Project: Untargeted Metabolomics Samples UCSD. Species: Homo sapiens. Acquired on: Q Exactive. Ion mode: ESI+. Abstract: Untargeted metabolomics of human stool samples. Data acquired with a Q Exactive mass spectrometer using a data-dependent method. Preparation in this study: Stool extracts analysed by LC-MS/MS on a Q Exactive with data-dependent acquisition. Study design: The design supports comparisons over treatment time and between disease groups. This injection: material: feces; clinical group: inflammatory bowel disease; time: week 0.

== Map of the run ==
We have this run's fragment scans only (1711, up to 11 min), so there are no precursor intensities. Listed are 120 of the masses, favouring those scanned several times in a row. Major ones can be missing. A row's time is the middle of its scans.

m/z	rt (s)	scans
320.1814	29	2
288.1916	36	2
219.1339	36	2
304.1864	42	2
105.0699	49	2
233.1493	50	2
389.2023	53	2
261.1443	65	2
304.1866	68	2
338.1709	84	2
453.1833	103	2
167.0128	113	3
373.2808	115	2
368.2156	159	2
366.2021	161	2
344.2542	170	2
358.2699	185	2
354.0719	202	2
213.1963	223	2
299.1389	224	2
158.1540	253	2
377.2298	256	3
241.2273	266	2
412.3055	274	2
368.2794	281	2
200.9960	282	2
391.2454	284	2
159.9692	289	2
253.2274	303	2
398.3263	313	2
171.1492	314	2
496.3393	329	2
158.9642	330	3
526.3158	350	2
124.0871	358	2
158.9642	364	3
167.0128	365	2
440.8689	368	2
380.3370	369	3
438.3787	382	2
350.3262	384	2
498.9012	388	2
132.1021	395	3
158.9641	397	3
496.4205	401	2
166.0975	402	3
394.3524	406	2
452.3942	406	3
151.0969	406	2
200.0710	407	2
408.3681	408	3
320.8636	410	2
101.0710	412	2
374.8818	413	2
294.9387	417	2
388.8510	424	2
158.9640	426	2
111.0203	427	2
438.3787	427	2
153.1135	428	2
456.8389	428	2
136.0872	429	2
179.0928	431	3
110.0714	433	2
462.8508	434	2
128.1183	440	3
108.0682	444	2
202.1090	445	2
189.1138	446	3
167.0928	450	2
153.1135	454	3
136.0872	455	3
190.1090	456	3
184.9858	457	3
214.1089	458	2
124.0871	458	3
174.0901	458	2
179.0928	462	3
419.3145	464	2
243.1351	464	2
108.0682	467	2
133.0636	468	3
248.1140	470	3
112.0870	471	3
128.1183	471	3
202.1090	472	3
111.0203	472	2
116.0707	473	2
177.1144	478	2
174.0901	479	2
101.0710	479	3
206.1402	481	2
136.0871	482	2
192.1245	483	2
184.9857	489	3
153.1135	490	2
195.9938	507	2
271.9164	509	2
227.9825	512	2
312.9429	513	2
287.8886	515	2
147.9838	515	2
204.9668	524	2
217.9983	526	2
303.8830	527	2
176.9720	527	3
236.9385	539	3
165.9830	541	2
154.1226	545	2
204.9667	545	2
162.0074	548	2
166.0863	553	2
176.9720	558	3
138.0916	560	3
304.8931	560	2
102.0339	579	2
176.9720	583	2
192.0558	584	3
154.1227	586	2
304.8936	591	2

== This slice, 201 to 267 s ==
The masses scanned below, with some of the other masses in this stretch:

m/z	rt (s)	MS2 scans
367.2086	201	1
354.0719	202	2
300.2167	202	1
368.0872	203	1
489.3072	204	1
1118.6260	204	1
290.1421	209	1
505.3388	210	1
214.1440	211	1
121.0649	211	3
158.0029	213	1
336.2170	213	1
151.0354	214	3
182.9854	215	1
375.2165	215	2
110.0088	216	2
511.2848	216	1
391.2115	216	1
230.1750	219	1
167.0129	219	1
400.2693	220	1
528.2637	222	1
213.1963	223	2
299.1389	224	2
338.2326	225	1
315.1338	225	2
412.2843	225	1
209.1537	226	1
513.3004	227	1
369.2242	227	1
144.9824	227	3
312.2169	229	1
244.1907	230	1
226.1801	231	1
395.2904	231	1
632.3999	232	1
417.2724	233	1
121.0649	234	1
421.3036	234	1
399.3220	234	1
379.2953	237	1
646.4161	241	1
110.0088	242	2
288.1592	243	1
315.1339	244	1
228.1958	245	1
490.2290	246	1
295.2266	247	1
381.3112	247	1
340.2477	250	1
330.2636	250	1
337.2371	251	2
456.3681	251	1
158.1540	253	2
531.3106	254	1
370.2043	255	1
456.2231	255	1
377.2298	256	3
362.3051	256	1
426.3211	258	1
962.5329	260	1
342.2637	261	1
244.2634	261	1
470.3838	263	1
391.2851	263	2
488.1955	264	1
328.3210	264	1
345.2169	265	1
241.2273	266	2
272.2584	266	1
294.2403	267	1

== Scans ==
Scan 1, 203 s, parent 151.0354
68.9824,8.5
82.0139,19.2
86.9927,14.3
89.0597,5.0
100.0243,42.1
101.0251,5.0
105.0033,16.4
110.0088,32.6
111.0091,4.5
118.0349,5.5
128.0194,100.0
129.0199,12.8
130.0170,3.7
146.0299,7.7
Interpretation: Probably not a sample metabolite as such: magnesium adduct ion, MgC5H7N2O2+.

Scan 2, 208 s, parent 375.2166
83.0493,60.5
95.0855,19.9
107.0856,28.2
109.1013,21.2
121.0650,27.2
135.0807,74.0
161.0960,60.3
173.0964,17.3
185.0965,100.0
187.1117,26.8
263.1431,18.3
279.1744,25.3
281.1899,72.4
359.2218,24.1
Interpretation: Tentatively methylprednisolone, CC1CC2C(C(O)CC3(C)C2CCC3(O)C(=O)CO)C2(C)C=CC(=O)C=C12 (C22H30O5, [M+H]+). Class: Steroids and steroid derivatives.
Chance of each structure for C22H30O5 [M+H]+: 56% methylprednisolone, CC1CC2C(C(O)CC3(C)C2CCC3(O)C(=O)CO)C2(C)C=CC(=O)C=C12 | 11% CC1=CC(=O)C=C2CCC3C(C(O)CC4(C)C3CCC4(O)C(=O)CO)C12C | 8% CC1=CC2(C)C(=CC1=O)CCC1C2C(O)CC2(C)C1CCC2(O)C(=O)CO | 4% CC1CC2=CC(=O)C=CC2(C)C2C(O)CC3(C)C(CCC3(O)C(=O)CO)C12 | 3% CC1CC2C(C(O)CC3(C)C2CC(C)C3(O)C(=O)O)C2(C)C=CC(=O)C=C12 | 18% other
Assigned peaks: 83.0493: C5H7O+ | 95.0855: C7H11+ | 107.0856: C8H11+ | 109.1013: C8H13+ | 121.0650: C8H9O+ | 135.0807: C9H11O+ | 161.0960: C11H13O+ | 173.0964: C12H13O+ | 185.0965: C13H13O+ | 187.1117: C13H15O+ | 263.1431: C19H19O+ | 279.1744: C20H23O+ | 281.1899: C20H25O+ loss of C2H6O4

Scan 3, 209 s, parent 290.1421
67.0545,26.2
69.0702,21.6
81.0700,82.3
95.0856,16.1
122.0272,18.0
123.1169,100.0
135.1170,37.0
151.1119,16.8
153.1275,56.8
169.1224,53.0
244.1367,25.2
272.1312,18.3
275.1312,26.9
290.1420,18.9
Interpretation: Composition C13H24NO4S+; not identified further. Class: Carboxylic acids and derivatives.
Assigned peaks: 67.0545: C5H7+ | 69.0702: C5H9+ | 81.0700: C6H9+ | 95.0856: C7H11+ | 122.0272: C3H8NO2S+ | 123.1169: C9H15+ | 135.1170: C10H15+ | 151.1119: C10H15O+ | 153.1275: C10H17O+ | 169.1224: C10H17O2+ | 244.1367: C12H22NO2S+ loss of CH2O2 | 272.1312: C13H22NO3S+ loss of H2O | 290.1420: C13H24NO4S+ precursor

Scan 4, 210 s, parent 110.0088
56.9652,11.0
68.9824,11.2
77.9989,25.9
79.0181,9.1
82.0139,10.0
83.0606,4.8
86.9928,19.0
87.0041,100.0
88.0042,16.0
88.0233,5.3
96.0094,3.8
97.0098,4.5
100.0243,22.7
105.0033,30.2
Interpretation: Probably not a sample metabolite as such: magnesium adduct ion, MgC3H4NO2+.

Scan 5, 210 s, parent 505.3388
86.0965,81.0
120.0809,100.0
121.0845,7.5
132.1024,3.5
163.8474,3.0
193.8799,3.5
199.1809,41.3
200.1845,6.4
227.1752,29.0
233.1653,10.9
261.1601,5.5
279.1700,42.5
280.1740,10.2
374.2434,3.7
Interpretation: Tentatively CC(C)CC(N)C(=O)NC(CC(C)C)C(=O)NC(CC(C)C)C(=O)NC(Cc1ccccc1)C(=O)O or a related isomer (C27H44N4O5, [M+H]+). Class: Polypeptides.
Chance of each structure for C27H44N4O5 [M+H]+: 15% CC(C)CC(N)C(=O)NC(CC(C)C)C(=O)NC(CC(C)C)C(=O)NC(Cc1ccccc1)C(=O)O | 6% CCC(C)C(N)C(=O)NC(C(=O)NC(C(=O)NC(Cc1ccccc1)C(=O)O)C(C)CC)C(C)CC | 79% other
Assigned peaks: 86.0965: C5H12N+ | 120.0809: C8H10N+ | 199.1809: C11H23N2O+ | 227.1752: C12H23N2O2+ | 233.1653: C14H21N2O+ | 261.1601: C15H21N2O2+ | 279.1700: C15H23N2O3+

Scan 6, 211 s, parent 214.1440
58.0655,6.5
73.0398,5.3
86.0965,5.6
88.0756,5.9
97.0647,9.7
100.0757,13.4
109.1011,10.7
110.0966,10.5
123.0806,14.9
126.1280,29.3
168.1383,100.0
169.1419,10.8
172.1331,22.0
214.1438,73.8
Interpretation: C11H20NO3+; most likely C11H19NO3 as [M+H]+. No structure assigned.
Chance of each structure for C11H19NO3 [M+H]+: 30% 4-methyl-2-[[(Z)-4-oxopent-2-en-2-yl]amino]pentanoic acid, CC(=O)C=C(C)NC(CC(C)C)C(=O)O | 3% CCC(C)C(NC(C)=CC(C)=O)C(=O)O (in silico) | 67% other
Assigned peaks: 58.0655: C3H8N+ | 86.0965: C5H12N+ | 88.0756: C4H10NO+ | 97.0647: C6H9O+ | 100.0757: C5H10NO+ | 109.1011: C8H13+ | 110.0966: C7H12N+ | 123.0806: C8H11O+ loss of C3H9NO2 | 126.1280: C8H16N+ loss of C3H4O3 | 168.1383: C10H18NO+ loss of CH2O2 | 172.1331: C9H18NO2+ loss of C2H2O | 214.1438: C11H20NO3+ precursor

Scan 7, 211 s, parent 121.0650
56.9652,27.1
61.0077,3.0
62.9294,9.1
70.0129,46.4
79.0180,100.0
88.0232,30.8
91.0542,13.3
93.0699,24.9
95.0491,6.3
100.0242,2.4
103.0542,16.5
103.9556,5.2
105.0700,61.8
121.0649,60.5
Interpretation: Composition C8H9O+; not identified further.

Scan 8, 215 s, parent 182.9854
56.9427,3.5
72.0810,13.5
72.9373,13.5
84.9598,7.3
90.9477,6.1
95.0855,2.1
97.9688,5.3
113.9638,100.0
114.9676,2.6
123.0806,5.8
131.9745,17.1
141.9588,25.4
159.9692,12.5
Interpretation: Reads as inorganic or metal-containing ion.

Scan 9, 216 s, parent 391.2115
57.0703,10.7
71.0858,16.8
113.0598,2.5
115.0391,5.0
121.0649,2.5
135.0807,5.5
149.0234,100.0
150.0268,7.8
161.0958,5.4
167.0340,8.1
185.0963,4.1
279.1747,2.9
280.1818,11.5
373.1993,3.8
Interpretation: Composition C22H31O6+; not identified further. Class: Steroids and steroid derivatives. A better scan would help confirm this.
Assigned peaks: 57.0703: C4H9+ | 71.0858: C5H11+ | 115.0391: C5H7O3+ | 135.0807: C9H11O+ | 149.0234: C8H5O3+ | 161.0958: C11H13O+ | 167.0340: C8H7O4+ | 185.0963: C13H13O+ | 280.1818: C20H24O+•

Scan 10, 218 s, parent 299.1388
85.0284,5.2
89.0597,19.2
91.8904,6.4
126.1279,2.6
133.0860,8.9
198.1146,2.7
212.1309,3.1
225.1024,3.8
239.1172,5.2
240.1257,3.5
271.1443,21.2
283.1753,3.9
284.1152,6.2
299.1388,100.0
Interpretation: C17H19N2O3+; most likely C17H18N2O3 as [M+H]+. No structure assigned.
Assigned peaks: 85.0284: C4H5O2+ | 198.1146: C13H14N2+• | 212.1309: C14H16N2+• | 225.1024: C14H13N2O+ loss of C3H6O2 | 239.1172: C15H15N2O+ loss of C2H4O2 | 240.1257: C15H16N2O+• | 271.1443: C16H19N2O2+ loss of CO | 284.1152: C16H16N2O3+• | 299.1388: C17H19N2O3+ precursor

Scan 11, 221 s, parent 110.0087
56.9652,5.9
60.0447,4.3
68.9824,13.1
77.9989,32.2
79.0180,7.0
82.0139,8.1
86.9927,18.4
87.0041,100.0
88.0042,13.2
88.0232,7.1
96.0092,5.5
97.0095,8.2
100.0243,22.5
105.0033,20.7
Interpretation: Probably not a sample metabolite as such: magnesium adduct ion, MgC3H4NO2+.

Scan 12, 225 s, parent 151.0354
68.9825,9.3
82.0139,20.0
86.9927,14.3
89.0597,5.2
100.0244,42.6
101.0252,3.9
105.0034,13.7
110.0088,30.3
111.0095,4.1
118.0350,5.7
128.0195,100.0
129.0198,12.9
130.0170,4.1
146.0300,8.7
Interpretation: Probably not a sample metabolite as such: magnesium adduct ion, MgC5H7N2O2+.

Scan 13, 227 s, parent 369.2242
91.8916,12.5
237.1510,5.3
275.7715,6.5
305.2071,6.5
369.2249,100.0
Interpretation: Composition C18H34NaO6+; not identified further. Another ion of the same compound would help confirm this.

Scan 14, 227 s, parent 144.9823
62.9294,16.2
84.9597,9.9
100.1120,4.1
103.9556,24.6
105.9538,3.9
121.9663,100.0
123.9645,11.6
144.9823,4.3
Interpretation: Reads as inorganic or metal-containing ion.

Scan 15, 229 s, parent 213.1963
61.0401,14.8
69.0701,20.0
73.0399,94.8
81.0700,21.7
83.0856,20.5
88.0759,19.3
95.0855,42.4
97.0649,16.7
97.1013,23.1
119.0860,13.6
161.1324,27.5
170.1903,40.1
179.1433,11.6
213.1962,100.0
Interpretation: C12H25N2O+; most likely C12H24N2O as [M+H]+. No structure assigned.
Chance of each structure for C12H24N2O [M+H]+: 20% C=CCCCCCCCCCNC(N)=O (in silico) | 80% other
Assigned peaks: 69.0701: C5H9+ | 73.0399: C2H5N2O+ | 81.0700: C6H9+ | 83.0856: C6H11+ | 88.0759: C4H10NO+ | 95.0855: C7H11+ | 97.0649: C6H9O+ | 97.1013: C7H13+ | 170.1903: C11H24N+ loss of HNCO | 213.1962: C12H25N2O+ precursor

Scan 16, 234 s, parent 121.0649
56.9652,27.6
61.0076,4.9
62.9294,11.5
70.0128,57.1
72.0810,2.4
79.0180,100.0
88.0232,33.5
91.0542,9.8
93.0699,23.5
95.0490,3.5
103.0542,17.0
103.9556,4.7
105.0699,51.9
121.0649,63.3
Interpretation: Composition C8H9O+; not identified further.

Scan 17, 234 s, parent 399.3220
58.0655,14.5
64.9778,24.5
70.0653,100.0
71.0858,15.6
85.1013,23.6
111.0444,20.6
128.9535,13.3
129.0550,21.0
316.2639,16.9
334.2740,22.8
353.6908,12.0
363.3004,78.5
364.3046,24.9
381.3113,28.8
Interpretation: C22H43N2O4+; most likely C22H42N2O4 as [M+H]+. No structure assigned. A better scan would help confirm this.
Assigned peaks: 58.0655: C3H8N+ | 70.0653: C4H8N+ | 71.0858: C5H11+ | 85.1013: C6H13+ | 111.0444: C6H7O2+ | 129.0550: C6H9O3+ | 316.2639: C21H34NO+ | 334.2740: C21H36NO2+ | 363.3004: C22H39N2O2+ loss of 2 H2O | 381.3113: C22H41N2O3+ loss of H2O

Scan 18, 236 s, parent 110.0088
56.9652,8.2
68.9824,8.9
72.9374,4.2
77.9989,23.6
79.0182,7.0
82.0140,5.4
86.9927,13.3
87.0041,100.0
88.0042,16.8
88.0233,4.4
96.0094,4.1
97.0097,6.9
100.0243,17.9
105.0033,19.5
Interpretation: Probably not a sample metabolite as such: magnesium adduct ion, MgC3H4NO2+.

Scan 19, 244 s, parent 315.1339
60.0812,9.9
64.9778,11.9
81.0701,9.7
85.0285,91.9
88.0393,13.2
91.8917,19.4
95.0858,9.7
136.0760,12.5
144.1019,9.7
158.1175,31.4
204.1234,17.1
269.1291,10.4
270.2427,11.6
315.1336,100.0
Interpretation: Composition C17H19N2O4+; not identified further. A better scan would help confirm this.
Assigned peaks: 60.0812: C3H10N+ | 81.0701: C6H9+ | 85.0285: C4H5O2+ | 88.0393: C3H6NO2+ | 95.0858: C7H11+ | 136.0760: C8H10NO+ | 144.1019: C7H14NO2+ | 269.1291: C16H17N2O2+ loss of CH2O2 | 315.1336: C17H19N2O4+ precursor

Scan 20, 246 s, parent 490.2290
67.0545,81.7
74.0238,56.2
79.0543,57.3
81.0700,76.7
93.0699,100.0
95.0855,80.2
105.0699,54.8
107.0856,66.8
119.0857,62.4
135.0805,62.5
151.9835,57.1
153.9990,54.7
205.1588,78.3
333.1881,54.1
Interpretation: Low-mass fragments fit 135.0805 C9H11O+, 119.0857 C9H11+, 107.0856 C8H11+, 105.0699 C8H9+, 95.0855 C7H11+, 93.0699 C7H9+, 81.0700 C6H9+, 79.0543 C6H7+, 74.0238 C2H4NO2+, 67.0545 C5H7+. Candidate ion formulas, none certain: C23H40NO6S2+ 0.23. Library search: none.

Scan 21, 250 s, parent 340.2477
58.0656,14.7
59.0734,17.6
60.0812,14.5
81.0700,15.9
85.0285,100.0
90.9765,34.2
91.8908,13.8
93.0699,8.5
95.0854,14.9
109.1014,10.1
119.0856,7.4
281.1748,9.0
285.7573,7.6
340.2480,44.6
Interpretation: CAR 12:2, C19H33NO4, [M+H]+; acylcarnitine by its class-specific fragments. Double-bond position and branching are not determined.
Assigned peaks: 58.0656: C3H8N+ | 60.0812: C3H10N+ | 81.0700: C6H9+ | 85.0285: C4H5O2+ | 93.0699: C7H9+ | 95.0854: C7H11+ | 109.1014: C8H13+ | 119.0856: C9H11+ | 281.1748: C16H25O4+ loss of C3H9N | 340.2480: C19H34NO4+ precursor

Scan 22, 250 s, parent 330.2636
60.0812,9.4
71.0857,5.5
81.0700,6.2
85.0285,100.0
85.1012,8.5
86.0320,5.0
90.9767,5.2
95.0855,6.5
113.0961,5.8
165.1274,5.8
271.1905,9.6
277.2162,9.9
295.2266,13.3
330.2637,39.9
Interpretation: acylcarnitine; CAR 11:0; C18H35NO4; [M+H]+.
Assigned peaks: 60.0812: C3H10N+ | 71.0857: C5H11+ | 81.0700: C6H9+ | 85.0285: C4H5O2+ | 85.1012: C6H13+ | 95.0855: C7H11+ | 113.0961: C7H13O+ | 165.1274: C11H17O+ | 271.1905: C15H27O4+ loss of C3H9N | 277.2162: C18H29O2+ loss of 2 H2O + NH3 | 295.2266: C18H31O3+ loss of H2O + NH3 | 330.2637: C18H36NO4+ precursor

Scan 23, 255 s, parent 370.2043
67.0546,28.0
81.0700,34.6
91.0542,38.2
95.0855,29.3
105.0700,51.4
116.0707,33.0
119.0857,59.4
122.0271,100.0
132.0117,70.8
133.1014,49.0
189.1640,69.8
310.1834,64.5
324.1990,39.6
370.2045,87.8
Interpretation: C19H32NO4S+; most likely C19H31NO4S as [M+H]+. No structure assigned. Class: Carboxylic acids and derivatives.
Assigned peaks: 67.0546: C5H7+ | 81.0700: C6H9+ | 91.0542: C7H7+ | 95.0855: C7H11+ | 105.0700: C8H9+ | 116.0707: C5H10NO2+ | 119.0857: C9H11+ | 122.0271: C3H8NO2S+ | 132.0117: C4H6NO2S+ | 133.1014: C10H13+ | 189.1640: C14H21+ | 310.1834: C17H28NO2S+ loss of C2H4O2 | 324.1990: C18H30NO2S+ loss of CH2O2 | 370.2045: C19H32NO4S+ precursor

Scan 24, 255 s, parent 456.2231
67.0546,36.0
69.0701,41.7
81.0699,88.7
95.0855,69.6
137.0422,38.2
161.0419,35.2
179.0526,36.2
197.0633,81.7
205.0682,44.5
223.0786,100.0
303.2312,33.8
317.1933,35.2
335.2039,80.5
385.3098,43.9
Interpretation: Low-mass fragments fit 95.0855 C7H11+, 81.0699 C6H9+, 69.0701 C5H9+, 67.0546 C5H7+. Candidate ion formulas, none certain: C23H38NO4S2+ 0.10. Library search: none.

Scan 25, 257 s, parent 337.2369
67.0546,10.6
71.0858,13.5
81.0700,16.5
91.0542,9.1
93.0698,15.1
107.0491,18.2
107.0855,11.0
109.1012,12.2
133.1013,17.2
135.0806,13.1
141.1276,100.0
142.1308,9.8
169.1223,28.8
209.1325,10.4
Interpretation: Composition C20H33O4+; not identified further.
Assigned peaks: 67.0546: C5H7+ | 71.0858: C5H11+ | 81.0700: C6H9+ | 91.0542: C7H7+ | 93.0698: C7H9+ | 107.0491: C7H7O+ | 107.0855: C8H11+ | 109.1012: C8H13+ | 133.1013: C10H13+ | 135.0806: C9H11O+ | 141.1276: C9H17O+ | 169.1223: C10H17O2+

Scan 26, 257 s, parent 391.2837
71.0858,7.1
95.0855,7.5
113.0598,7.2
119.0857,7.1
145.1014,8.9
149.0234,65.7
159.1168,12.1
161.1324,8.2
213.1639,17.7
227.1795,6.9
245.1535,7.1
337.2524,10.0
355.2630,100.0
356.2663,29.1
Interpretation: Composition C24H39O4+; not identified further. Class: Steroids and steroid derivatives.
Assigned peaks: 71.0858: C5H11+ | 95.0855: C7H11+ | 113.0598: C6H9O2+ | 119.0857: C9H11+ | 145.1014: C11H13+ | 149.0234: C8H5O3+ | 159.1168: C12H15+ | 161.1324: C12H17+ | 213.1639: C16H21+ | 227.1795: C17H23+ | 245.1535: C16H21O2+ | 337.2524: C24H33O+ loss of 3 H2O | 355.2630: C24H35O2+ loss of 2 H2O

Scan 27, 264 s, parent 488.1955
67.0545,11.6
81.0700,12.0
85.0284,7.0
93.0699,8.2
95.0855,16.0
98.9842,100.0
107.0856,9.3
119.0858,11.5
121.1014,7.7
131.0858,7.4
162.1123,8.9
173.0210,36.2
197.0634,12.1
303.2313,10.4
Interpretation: Low-mass fragments fit 162.1123 C7H16NO3+, 131.0858 C10H11+, 121.1014 C9H13+, 119.0858 C9H11+, 107.0856 C8H11+, 95.0855 C7H11+, 93.0699 C7H9+, 85.0284 C4H5O2+, 81.0700 C6H9+, 67.0545 C5H7+. No formula scored well. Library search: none.

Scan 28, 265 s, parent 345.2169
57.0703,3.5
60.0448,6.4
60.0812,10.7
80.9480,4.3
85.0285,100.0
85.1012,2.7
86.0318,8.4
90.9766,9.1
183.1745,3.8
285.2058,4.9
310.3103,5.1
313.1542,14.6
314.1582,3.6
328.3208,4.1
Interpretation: C20H29N2O3+; most likely C20H28N2O3 as [M+H]+. No structure assigned. A better scan would help confirm this.
Assigned peaks: 60.0448: C2H6NO+ | 60.0812: C3H10N+ | 85.0285: C4H5O2+

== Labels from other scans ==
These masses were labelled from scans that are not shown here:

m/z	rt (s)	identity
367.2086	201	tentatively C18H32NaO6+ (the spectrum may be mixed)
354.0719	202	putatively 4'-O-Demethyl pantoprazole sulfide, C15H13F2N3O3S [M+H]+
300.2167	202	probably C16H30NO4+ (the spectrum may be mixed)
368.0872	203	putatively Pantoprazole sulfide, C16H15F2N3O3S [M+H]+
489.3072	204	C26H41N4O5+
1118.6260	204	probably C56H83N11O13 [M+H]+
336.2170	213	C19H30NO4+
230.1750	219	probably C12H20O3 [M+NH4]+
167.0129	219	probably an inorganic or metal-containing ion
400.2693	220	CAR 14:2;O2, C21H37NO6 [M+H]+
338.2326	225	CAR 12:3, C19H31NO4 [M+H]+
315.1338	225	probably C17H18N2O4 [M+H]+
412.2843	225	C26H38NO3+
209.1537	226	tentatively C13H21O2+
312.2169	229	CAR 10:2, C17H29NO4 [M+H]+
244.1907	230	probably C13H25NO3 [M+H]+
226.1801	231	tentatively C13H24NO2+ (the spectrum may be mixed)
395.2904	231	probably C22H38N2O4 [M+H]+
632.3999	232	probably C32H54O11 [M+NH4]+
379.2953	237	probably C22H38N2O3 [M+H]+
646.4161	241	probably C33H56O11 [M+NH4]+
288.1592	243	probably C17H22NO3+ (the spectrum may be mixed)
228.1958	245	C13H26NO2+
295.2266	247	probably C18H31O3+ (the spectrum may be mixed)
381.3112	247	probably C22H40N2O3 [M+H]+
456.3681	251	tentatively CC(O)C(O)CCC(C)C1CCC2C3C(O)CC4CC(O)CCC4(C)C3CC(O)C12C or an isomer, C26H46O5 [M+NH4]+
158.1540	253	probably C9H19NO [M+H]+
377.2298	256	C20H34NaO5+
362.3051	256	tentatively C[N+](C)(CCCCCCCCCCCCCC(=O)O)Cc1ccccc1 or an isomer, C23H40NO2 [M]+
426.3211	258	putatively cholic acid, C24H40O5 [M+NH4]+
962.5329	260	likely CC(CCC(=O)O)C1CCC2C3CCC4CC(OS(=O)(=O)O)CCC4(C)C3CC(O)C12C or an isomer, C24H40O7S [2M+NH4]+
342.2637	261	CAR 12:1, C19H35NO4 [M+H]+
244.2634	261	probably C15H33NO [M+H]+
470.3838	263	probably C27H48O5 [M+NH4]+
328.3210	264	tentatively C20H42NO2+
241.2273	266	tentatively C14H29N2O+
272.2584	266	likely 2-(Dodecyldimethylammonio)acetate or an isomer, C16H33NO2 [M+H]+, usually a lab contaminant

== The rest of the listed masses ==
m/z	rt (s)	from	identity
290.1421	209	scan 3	C13H24NO4S+
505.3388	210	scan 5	tentatively CC(C)CC(N)C(=O)NC(CC(C)C)C(=O)NC(CC(C)C)C(=O)NC(Cc1ccccc1)C(=O)O or an isomer, C27H44N4O5 [M+H]+
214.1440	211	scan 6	probably C11H19NO3 [M+H]+
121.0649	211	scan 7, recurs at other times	probably C8H9O+ (perhaps background, or a peak's tail)
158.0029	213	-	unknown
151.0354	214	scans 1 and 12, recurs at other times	probably a magnesium adduct ion (perhaps background, or a peak's tail)
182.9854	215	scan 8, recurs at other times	probably an inorganic or metal-containing ion (perhaps background, or a peak's tail)
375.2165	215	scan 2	tentatively methylprednisolone, C22H30O5 [M+H]+
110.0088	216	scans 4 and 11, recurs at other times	probably a magnesium adduct ion (perhaps background, or a peak's tail)
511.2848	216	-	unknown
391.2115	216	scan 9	probably C22H31O6+
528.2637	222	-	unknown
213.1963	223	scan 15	probably C12H24N2O [M+H]+
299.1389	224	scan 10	probably C17H18N2O3 [M+H]+
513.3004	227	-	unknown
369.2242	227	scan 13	probably C18H34NaO6+
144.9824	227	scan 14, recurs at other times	probably an inorganic or metal-containing ion (perhaps background, or a peak's tail)
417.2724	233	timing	probably [M+Na]+ of the molecule that gives 395.2904 (C22H38N2O4)
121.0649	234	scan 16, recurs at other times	probably C8H9O+ (perhaps background, or a peak's tail)
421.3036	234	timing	probably [M+Na]+ of the molecule that gives 399.3220 (C22H42N2O4)
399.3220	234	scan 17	probably C22H42N2O4 [M+H]+
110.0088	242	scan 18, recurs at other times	probably a magnesium adduct ion (perhaps background, or a peak's tail)
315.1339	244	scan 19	probably C17H19N2O4+
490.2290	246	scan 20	unknown
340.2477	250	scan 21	CAR 12:2, C19H33NO4 [M+H]+
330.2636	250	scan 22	CAR 11:0, C18H35NO4 [M+H]+
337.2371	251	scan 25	C20H33O4+
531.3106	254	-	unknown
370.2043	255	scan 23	probably C19H31NO4S [M+H]+
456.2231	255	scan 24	unknown
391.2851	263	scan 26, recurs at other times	C24H39O4+ (perhaps background, or a peak's tail)
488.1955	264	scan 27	unknown
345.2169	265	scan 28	probably C20H28N2O3 [M+H]+
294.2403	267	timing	probably [M+Na]+ of the molecule that gives 272.2584 (likely 2-(Dodecyldimethylammonio)acetate or an isomer), usually a lab contaminant

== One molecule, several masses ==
- At 231 s, 2 masses probably come from one molecule, C22H38N2O4: 395.2904 [M+H]+ and 417.2724 [M+Na]+.
- At 234 s, 2 masses probably come from one molecule, C22H42N2O4: 399.3220 [M+H]+ and 421.3036 [M+Na]+.
- At 266 s, 2 masses probably come from one molecule, likely 2-(Dodecyldimethylammonio)acetate or an isomer (C16H33NO2), usually a lab contaminant: 272.2584 [M+H]+ and 294.2403 [M+Na]+.